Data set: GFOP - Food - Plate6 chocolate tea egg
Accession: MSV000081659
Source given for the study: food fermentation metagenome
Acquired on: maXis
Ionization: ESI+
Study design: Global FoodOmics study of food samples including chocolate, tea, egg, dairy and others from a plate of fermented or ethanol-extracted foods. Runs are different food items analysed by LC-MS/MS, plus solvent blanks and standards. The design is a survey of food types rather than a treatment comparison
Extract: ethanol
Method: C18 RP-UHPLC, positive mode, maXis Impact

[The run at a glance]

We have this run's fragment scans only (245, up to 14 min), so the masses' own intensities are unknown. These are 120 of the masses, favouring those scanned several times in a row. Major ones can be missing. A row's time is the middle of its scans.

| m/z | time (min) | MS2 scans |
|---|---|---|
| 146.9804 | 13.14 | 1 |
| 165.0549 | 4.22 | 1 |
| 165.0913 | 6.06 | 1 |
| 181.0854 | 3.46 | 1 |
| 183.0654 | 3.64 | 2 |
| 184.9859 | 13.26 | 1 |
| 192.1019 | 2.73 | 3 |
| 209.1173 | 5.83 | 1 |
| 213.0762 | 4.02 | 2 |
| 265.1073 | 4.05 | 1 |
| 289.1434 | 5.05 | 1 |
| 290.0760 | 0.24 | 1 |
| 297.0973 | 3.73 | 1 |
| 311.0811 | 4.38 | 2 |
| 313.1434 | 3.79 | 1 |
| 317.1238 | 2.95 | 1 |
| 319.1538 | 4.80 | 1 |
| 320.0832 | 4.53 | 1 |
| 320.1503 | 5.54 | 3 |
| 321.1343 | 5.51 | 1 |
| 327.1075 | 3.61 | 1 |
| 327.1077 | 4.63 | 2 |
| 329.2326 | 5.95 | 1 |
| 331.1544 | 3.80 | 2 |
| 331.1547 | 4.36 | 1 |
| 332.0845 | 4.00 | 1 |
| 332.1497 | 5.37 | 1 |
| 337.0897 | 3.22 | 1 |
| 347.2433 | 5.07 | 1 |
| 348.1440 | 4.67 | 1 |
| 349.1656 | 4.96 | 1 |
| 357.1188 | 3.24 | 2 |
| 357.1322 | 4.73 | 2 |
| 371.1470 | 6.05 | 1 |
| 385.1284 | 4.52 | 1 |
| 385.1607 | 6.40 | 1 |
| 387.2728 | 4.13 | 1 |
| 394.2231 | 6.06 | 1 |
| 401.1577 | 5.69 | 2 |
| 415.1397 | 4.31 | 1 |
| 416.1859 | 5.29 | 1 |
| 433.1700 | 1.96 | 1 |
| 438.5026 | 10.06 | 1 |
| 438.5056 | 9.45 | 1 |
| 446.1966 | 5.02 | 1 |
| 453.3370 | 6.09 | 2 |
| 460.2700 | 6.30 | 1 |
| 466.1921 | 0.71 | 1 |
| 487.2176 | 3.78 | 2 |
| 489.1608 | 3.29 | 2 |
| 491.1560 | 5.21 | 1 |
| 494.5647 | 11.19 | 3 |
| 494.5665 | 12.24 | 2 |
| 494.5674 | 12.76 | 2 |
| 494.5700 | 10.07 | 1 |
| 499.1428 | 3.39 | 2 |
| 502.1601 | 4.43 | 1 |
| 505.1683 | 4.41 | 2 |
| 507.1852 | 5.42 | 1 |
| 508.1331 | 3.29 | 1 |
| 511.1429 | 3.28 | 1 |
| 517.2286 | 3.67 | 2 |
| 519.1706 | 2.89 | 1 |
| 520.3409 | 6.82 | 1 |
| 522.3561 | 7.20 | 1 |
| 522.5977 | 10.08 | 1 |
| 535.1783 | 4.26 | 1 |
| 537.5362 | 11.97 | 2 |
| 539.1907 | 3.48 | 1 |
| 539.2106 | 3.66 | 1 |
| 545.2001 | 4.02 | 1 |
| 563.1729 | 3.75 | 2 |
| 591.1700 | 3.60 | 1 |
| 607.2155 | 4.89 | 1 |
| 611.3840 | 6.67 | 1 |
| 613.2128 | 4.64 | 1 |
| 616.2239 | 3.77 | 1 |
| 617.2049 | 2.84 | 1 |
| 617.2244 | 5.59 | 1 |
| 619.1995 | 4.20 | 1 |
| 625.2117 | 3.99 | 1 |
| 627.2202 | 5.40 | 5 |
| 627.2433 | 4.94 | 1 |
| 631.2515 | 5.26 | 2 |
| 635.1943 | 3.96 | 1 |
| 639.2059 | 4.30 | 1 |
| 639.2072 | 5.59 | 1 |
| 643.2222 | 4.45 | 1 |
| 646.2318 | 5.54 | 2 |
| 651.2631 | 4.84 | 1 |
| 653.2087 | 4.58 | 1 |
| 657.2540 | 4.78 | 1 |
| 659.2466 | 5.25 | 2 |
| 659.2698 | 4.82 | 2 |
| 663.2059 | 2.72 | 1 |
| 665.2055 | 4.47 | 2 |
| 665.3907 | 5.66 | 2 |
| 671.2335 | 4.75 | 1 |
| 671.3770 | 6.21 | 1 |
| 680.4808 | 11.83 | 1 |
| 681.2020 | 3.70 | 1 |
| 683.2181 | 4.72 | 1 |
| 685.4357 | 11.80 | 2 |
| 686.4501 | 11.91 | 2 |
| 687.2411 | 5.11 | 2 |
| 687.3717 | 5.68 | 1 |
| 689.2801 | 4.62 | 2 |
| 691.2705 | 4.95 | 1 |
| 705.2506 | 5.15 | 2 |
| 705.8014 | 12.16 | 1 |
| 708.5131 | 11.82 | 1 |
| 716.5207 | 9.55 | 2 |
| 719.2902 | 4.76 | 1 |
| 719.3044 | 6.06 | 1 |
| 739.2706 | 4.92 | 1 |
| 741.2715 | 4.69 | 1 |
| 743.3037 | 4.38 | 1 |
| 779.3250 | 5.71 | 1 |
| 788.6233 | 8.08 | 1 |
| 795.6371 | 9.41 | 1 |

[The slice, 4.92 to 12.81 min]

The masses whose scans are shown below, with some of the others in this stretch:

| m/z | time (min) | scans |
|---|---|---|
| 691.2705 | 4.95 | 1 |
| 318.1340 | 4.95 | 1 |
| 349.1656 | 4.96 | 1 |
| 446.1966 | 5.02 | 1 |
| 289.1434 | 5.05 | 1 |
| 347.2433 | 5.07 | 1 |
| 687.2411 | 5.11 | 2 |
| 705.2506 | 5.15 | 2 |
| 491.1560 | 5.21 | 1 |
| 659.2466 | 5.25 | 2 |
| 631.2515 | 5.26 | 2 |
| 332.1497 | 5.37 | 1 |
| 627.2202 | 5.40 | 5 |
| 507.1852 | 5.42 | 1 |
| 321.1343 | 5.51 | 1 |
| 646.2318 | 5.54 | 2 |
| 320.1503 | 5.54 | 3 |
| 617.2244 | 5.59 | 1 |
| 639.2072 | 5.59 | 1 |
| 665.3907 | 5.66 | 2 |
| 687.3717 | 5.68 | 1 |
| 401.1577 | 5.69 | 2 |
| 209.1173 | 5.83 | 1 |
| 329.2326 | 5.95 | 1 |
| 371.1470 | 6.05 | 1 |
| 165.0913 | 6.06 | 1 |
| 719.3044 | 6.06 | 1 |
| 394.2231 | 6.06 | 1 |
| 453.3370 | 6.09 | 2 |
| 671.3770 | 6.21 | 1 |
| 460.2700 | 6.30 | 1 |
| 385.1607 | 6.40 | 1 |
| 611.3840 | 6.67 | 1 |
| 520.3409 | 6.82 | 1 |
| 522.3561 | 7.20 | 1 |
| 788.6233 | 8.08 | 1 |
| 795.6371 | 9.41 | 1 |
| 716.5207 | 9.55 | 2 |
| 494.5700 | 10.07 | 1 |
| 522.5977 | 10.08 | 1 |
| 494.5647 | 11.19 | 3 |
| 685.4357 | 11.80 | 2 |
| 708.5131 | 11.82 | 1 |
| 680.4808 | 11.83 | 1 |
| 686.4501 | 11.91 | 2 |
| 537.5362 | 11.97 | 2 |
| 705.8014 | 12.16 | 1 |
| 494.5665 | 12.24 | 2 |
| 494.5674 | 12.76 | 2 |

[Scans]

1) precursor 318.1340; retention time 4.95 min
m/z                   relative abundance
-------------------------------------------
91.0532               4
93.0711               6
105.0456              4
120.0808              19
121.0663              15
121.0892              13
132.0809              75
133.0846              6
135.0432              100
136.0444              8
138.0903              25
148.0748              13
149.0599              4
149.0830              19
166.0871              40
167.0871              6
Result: Small ions: 132.0809 C9H10N+, 120.0808 C8H10N+.

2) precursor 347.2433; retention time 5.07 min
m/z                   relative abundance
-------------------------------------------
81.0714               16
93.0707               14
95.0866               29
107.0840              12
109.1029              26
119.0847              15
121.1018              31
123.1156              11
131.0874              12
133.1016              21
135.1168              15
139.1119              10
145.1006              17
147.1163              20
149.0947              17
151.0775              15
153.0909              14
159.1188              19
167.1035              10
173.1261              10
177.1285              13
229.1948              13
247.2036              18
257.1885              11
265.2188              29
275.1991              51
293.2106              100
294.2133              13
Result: Ion formula probably C18H35O6+. The call may need more than this one scan. Estimated probability 0.53.
Peak assignments: 293.2106: C18H29O3+; 229.1948: C17H25+; 177.1285: C12H17O+; 153.0909: C9H13O2+; 147.1163: C11H15+; 145.1006: C11H13+; 139.1119: C9H15O+; 135.1168: C10H15+; 133.1016: C10H13+; 121.1018: C9H13+; 119.0847: C9H11+; 95.0866: C7H11+; 93.0707: C7H9+

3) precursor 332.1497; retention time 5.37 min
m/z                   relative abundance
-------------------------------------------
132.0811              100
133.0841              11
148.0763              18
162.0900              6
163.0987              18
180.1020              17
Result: Likely formula C18H21NO5 ([M+H]+, ion C18H22NO5+). Estimated probability 0.71.
Peak assignments: 180.1020: C10H14NO2+; 163.0987: C10H13NO+•; 148.0763: C9H10NO+; 132.0811: C9H10N+

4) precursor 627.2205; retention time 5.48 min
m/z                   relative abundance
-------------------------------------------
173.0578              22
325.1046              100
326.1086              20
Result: The ion is C34H36NaO10+. Estimated probability 0.95.
Peak assignments: 325.1046: C17H18NaO5+; 173.0578: C9H10NaO2+

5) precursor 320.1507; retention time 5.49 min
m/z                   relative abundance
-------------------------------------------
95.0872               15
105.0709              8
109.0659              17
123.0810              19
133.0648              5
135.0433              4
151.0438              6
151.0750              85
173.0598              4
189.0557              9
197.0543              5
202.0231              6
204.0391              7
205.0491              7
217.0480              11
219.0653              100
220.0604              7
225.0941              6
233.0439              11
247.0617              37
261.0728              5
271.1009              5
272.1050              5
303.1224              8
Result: Likely formula C17H18O5 ([M+NH4]+, ion C17H22NO5+). Estimated probability 0.89.
Peak assignments: 303.1224: C17H19O5+; 233.0439: C12H9O5+; 220.0604: C11H10NO4+; 219.0653: C12H11O4+; 205.0491: C11H9O4+; 189.0557: C11H9O3+; 173.0598: C11H9O2+; 151.0750: C9H11O2+; 135.0433: C8H7O2+; 133.0648: C9H9O+; 123.0810: C8H11O+; 105.0709: C8H9+

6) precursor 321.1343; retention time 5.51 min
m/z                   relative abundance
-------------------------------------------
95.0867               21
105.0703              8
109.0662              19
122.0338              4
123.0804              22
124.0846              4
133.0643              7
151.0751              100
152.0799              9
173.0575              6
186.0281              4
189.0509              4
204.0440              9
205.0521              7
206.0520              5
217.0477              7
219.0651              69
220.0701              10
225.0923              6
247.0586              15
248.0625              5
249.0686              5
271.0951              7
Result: Small ions: 123.0804 C8H11O+, 105.0703 C8H9+.

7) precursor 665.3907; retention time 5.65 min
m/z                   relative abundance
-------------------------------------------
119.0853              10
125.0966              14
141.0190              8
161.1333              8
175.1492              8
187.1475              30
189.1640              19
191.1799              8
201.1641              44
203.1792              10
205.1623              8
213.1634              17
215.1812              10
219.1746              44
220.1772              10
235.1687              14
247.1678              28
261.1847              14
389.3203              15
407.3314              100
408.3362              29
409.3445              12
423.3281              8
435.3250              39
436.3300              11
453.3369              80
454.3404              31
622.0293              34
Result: [M+H]+ of C36H56O11; a weak lead is CC1(C)CCC2(C(=O)O)CCC3(C)C(=CCC4C5(C)CC(O)C(OC6OC(C(=O)O)C(O)C(O)C6O)C(C)(CO)C5CCC43C)C2C1 or something close to it. Estimated probability 0.52.
Peak assignments: 453.3369: C30H45O3+; 435.3250: C30H43O2+; 407.3314: C29H43O+; 389.3203: C29H41+; 261.1847: C17H25O2+; 235.1687: C15H23O2+; 219.1746: C15H23O+; 213.1634: C16H21+; 203.1792: C15H23+; 201.1641: C15H21+; 191.1799: C14H23+; 189.1640: C14H21+; 187.1475: C14H19+; 175.1492: C13H19+; 161.1333: C12H17+; 141.0190: C6H5O4+; 125.0966: C8H13O+; 119.0853: C9H11+

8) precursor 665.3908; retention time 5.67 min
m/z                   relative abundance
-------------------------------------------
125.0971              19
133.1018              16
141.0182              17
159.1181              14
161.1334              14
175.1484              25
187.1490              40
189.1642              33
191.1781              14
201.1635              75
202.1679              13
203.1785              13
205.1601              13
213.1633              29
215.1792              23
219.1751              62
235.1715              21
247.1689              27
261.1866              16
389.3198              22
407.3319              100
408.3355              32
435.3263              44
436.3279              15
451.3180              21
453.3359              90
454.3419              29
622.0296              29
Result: Ion formula probably C36H57O11+. Estimated probability 0.59.
Peak assignments: 453.3359: C30H45O3+; 435.3263: C30H43O2+; 407.3319: C29H43O+; 389.3198: C29H41+; 247.1689: C16H23O2+; 219.1751: C15H23O+; 215.1792: C16H23+; 213.1633: C16H21+; 201.1635: C15H21+; 189.1642: C14H21+; 187.1490: C14H19+; 175.1484: C13H19+; 161.1334: C12H17+; 141.0182: C6H5O4+; 133.1018: C10H13+; 125.0971: C8H13O+

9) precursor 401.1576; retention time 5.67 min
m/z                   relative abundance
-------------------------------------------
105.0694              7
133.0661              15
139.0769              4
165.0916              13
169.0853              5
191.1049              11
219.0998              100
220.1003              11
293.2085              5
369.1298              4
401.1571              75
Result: Likely formula C20H26O7 ([M+Na]+, ion C20H26NaO7+). Estimated probability 0.90.
Peak assignments: 401.1571: C20H26NaO7+ (precursor); 369.1298: C19H22NaO6+; 219.0998: C11H16NaO3+; 191.1049: C10H16NaO2+; 169.0853: C9H13O3+; 165.0916: C10H13O2+; 105.0694: C8H9+

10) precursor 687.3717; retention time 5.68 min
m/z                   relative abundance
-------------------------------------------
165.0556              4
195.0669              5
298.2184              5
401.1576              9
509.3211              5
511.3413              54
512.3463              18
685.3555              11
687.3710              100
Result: Appears at about the same time as scan 7, and together they fit one molecule, C36H56O11, as [M+H]+ there and [M+Na]+ here. So this ion is probably C36H56NaO11+.
Peak assignments: 687.3710: C36H56NaO11+ (precursor); 401.1576: C20H26NaO7+; 165.0556: C9H9O3+

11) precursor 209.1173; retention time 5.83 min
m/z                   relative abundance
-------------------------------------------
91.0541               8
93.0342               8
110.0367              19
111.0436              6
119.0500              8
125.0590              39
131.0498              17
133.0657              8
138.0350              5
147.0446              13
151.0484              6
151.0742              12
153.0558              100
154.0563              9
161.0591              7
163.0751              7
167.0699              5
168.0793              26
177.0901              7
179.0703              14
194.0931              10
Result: Ion formula probably C12H17O3+. The call may need more than this one scan.

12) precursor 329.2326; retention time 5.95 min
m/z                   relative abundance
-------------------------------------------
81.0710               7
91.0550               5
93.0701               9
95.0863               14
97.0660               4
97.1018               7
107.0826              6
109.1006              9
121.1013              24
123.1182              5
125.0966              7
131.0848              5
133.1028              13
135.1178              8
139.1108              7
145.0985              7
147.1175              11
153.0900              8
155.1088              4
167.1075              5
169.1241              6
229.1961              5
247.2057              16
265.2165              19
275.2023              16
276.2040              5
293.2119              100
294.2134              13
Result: The ion is C18H33O5+. Estimated probability 1.00. Class: Fatty Acyls.
Peak assignments: 293.2119: C18H29O3+; 265.2165: C17H29O2+; 247.2057: C17H27O+; 229.1961: C17H25+; 167.1075: C10H15O2+; 147.1175: C11H15+; 135.1178: C10H15+; 131.0848: C10H11+; 125.0966: C8H13O+; 121.1013: C9H13+; 109.1006: C8H13+; 97.1018: C7H13+; 95.0863: C7H11+; 93.0701: C7H9+; 91.0550: C7H7+

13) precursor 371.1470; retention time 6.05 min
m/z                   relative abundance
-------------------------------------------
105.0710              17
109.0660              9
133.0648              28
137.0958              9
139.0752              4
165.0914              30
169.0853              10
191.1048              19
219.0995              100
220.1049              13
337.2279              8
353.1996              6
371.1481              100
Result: Ion formula probably C19H24NaO6+. Estimated probability 0.60.
Peak assignments: 371.1481: C19H24NaO6+ (precursor); 219.0995: C11H16NaO3+; 191.1048: C10H16NaO2+; 169.0853: C9H13O3+; 165.0914: C10H13O2+; 139.0752: C8H11O2+; 137.0958: C9H13O+; 133.0648: C9H9O+

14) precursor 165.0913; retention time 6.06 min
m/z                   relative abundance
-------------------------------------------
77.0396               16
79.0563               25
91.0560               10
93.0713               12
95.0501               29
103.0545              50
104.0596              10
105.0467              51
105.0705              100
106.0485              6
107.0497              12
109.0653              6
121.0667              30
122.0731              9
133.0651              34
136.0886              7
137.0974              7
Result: Ion formula probably C10H13O2+. The call may need more than this one scan. Estimated probability 0.83.
Peak assignments: 133.0651: C9H9O+; 109.0653: C7H9O+; 105.0705: C8H9+; 103.0545: C8H7+; 95.0501: C6H7O+; 77.0396: C6H5+
Chance of each structure for C10H14O3 [M+H-H2O]+: 1-(2,4-dimethoxyphenyl)ethanol, COc1ccc(C(C)O)c(OC)c1 0.21; something else 0.79

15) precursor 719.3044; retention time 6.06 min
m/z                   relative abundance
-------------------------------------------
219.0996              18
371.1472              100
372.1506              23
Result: Ion formula probably C38H48NaO12+. Estimated probability 0.84.
Peak assignments: 371.1472: C19H24NaO6+; 219.0996: C11H16NaO3+

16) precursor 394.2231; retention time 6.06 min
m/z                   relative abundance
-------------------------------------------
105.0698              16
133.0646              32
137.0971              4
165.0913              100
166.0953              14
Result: Likely formula C21H28O6 ([M+NH4]+, ion C21H32NO6+). Estimated probability 0.85.
Peak assignments: 165.0913: C10H13O2+; 137.0971: C9H13O+; 133.0646: C9H9O+; 105.0698: C8H9+

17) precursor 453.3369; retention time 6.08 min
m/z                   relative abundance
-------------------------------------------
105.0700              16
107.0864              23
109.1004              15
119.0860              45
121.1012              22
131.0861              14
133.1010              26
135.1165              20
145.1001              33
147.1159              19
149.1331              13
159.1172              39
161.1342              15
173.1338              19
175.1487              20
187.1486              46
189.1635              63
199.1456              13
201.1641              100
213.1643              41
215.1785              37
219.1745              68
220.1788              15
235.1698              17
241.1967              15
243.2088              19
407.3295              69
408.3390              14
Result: The ion is C30H45O3+. Estimated probability 1.00. Class: Prenol lipids.
Peak assignments: 408.3390: C29H44O+•; 235.1698: C15H23O2+; 219.1745: C15H23O+; 213.1643: C16H21+; 201.1641: C15H21+; 189.1635: C14H21+; 187.1486: C14H19+; 175.1487: C13H19+; 159.1172: C12H15+; 149.1331: C11H17+; 135.1165: C10H15+; 133.1010: C10H13+; 131.0861: C10H11+; 121.1012: C9H13+; 119.0860: C9H11+; 109.1004: C8H13+; 107.0864: C8H11+; 105.0700: C8H9+

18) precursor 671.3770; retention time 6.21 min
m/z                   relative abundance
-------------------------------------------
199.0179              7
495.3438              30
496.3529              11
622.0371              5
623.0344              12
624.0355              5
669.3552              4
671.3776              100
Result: [M+Na]+ of C36H56O10; probably CC1(C)CCC2(C(=O)O)CCC3(C)C(=CCC4C5(C)CCC(OC6OC(C(=O)O)C(O)C(O)C6O)C(C)(CO)C5CCC43C)C2C1 or a near isomer. Estimated probability 0.76.
Peak assignments: 671.3776: C36H56NaO10+ (precursor); 496.3529: C30H49NaO4+•; 495.3438: C30H48NaO4+

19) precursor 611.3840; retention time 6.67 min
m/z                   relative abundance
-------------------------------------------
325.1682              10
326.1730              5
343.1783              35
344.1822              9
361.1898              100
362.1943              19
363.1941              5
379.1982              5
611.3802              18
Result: Formula candidates: C31H55N4O6S+, score 0.11.

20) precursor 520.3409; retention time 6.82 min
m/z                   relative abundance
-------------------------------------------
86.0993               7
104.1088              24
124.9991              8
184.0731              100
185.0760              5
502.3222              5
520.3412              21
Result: Probably LPC 18:2, C26H50NO7P, as [M+H]+. This ion alone may not settle the call. Estimated probability 0.71.
Peak assignments: 520.3412: C26H51NO7P+ (precursor); 184.0731: C5H15NO4P+; 124.9991: C2H6O4P+

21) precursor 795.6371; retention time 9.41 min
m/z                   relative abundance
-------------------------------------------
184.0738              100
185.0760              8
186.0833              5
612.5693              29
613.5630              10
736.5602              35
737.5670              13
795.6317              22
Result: Ion formula probably C44H89N2NaO6P+. Estimated probability 0.90.
Peak assignments: 795.6317: C44H89N2NaO6P+ (precursor); 736.5602: C41H80NNaO6P+; 613.5630: C38H74N2NaO2+; 612.5693: C39H75NNaO2+

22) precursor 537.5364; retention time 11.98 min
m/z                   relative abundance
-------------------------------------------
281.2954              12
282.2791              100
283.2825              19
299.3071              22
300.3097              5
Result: [M+H]+ of C34H68N2O2; a weak lead is N-[2-(hexadecanoylamino)ethyl]hexadecanamide, CCCCCCCCCCCCCCCC(=O)NCCNC(=O)CCCCCCCCCCCCCCC or something close to it. Estimated probability 0.68. Class: Fatty Acyls.
Peak assignments: 299.3071: C18H39N2O+; 282.2791: C18H36NO+; 281.2954: C18H37N2+

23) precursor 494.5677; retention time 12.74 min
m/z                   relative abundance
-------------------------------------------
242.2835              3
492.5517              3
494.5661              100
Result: The ion is C34H72N+. Estimated probability 0.97. Class: Organonitrogen compounds.
Peak assignments: 494.5661: C34H72N+ (precursor); 242.2835: C16H36N+

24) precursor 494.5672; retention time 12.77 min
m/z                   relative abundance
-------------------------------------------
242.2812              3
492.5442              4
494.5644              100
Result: The ion is C34H72N+. This scan alone may not settle the call.

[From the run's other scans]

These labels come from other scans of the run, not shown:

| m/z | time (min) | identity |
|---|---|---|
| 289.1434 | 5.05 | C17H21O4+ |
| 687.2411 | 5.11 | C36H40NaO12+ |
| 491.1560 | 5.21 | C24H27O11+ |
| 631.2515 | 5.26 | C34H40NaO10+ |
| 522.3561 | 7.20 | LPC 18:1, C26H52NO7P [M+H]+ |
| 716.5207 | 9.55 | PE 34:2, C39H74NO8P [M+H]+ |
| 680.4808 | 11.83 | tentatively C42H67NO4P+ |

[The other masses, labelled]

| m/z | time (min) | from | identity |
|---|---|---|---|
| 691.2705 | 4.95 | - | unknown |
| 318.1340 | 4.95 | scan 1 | unknown |
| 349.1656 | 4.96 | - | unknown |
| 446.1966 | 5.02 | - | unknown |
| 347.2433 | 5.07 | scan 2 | tentatively C18H35O6+ |
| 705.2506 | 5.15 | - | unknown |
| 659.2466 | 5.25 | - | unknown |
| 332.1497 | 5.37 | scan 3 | probably C18H21NO5 [M+H]+ |
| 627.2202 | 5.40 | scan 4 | C34H36NaO10+ |
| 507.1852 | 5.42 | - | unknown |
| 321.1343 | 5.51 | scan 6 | unknown |
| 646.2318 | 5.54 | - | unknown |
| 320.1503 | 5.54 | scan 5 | probably C17H18O5 [M+NH4]+ |
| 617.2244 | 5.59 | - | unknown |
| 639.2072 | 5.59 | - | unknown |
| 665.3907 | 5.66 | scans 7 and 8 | tentatively CC1(C)CCC2(C(=O)O)CCC3(C)C(=CCC4C5(C)CC(O)C(OC6OC(C(=O)O)C(O)C(O)C6O)C(C)(CO)C5CCC43C)C2C1 or an isomer, C36H56O11 [M+H]+ |
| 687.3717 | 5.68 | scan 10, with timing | probably [M+Na]+ of the molecule that gives 665.3907 (C36H56O11) |
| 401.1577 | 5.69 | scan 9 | probably C20H26O7 [M+Na]+ |
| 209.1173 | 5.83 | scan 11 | tentatively C12H17O3+ |
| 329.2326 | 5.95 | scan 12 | C18H33O5+ |
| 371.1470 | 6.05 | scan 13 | tentatively C19H24NaO6+ |
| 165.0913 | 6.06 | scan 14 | tentatively C10H13O2+ |
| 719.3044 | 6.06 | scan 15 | tentatively C38H48NaO12+ |
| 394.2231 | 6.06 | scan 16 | probably C21H28O6 [M+NH4]+ |
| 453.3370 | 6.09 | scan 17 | C30H45O3+ |
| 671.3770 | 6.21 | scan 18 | likely CC1(C)CCC2(C(=O)O)CCC3(C)C(=CCC4C5(C)CCC(OC6OC(C(=O)O)C(O)C(O)C6O)C(C)(CO)C5CCC43C)C2C1 or an isomer, C36H56O10 [M+Na]+ |
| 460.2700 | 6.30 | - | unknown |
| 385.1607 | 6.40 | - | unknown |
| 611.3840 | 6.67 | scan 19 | unknown |
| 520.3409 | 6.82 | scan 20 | likely LPC 18:2, C26H50NO7P [M+H]+ |
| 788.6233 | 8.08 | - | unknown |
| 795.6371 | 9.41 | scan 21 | tentatively C44H89N2NaO6P+ |
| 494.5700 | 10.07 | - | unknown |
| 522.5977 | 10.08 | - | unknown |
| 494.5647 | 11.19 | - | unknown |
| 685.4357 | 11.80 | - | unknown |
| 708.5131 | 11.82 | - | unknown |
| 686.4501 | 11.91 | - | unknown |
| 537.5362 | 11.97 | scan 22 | tentatively N-[2-(hexadecanoylamino)ethyl]hexadecanamide or an isomer, C34H68N2O2 [M+H]+, usually a lab contaminant |
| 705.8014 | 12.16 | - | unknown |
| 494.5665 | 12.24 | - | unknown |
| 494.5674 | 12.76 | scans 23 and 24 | C34H72N+ |

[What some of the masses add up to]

- At 5.66 min, 2 masses probably come from one molecule, tentatively CC1(C)CCC2(C(=O)O)CCC3(C)C(=CCC4C5(C)CC(O)C(OC6OC(C(=O)O)C(O)C(O)C6O)C(C)(CO)C5CCC43C)C2C1 or an isomer (C36H56O11): 665.3907 [M+H]+ and 687.3717 [M+Na]+.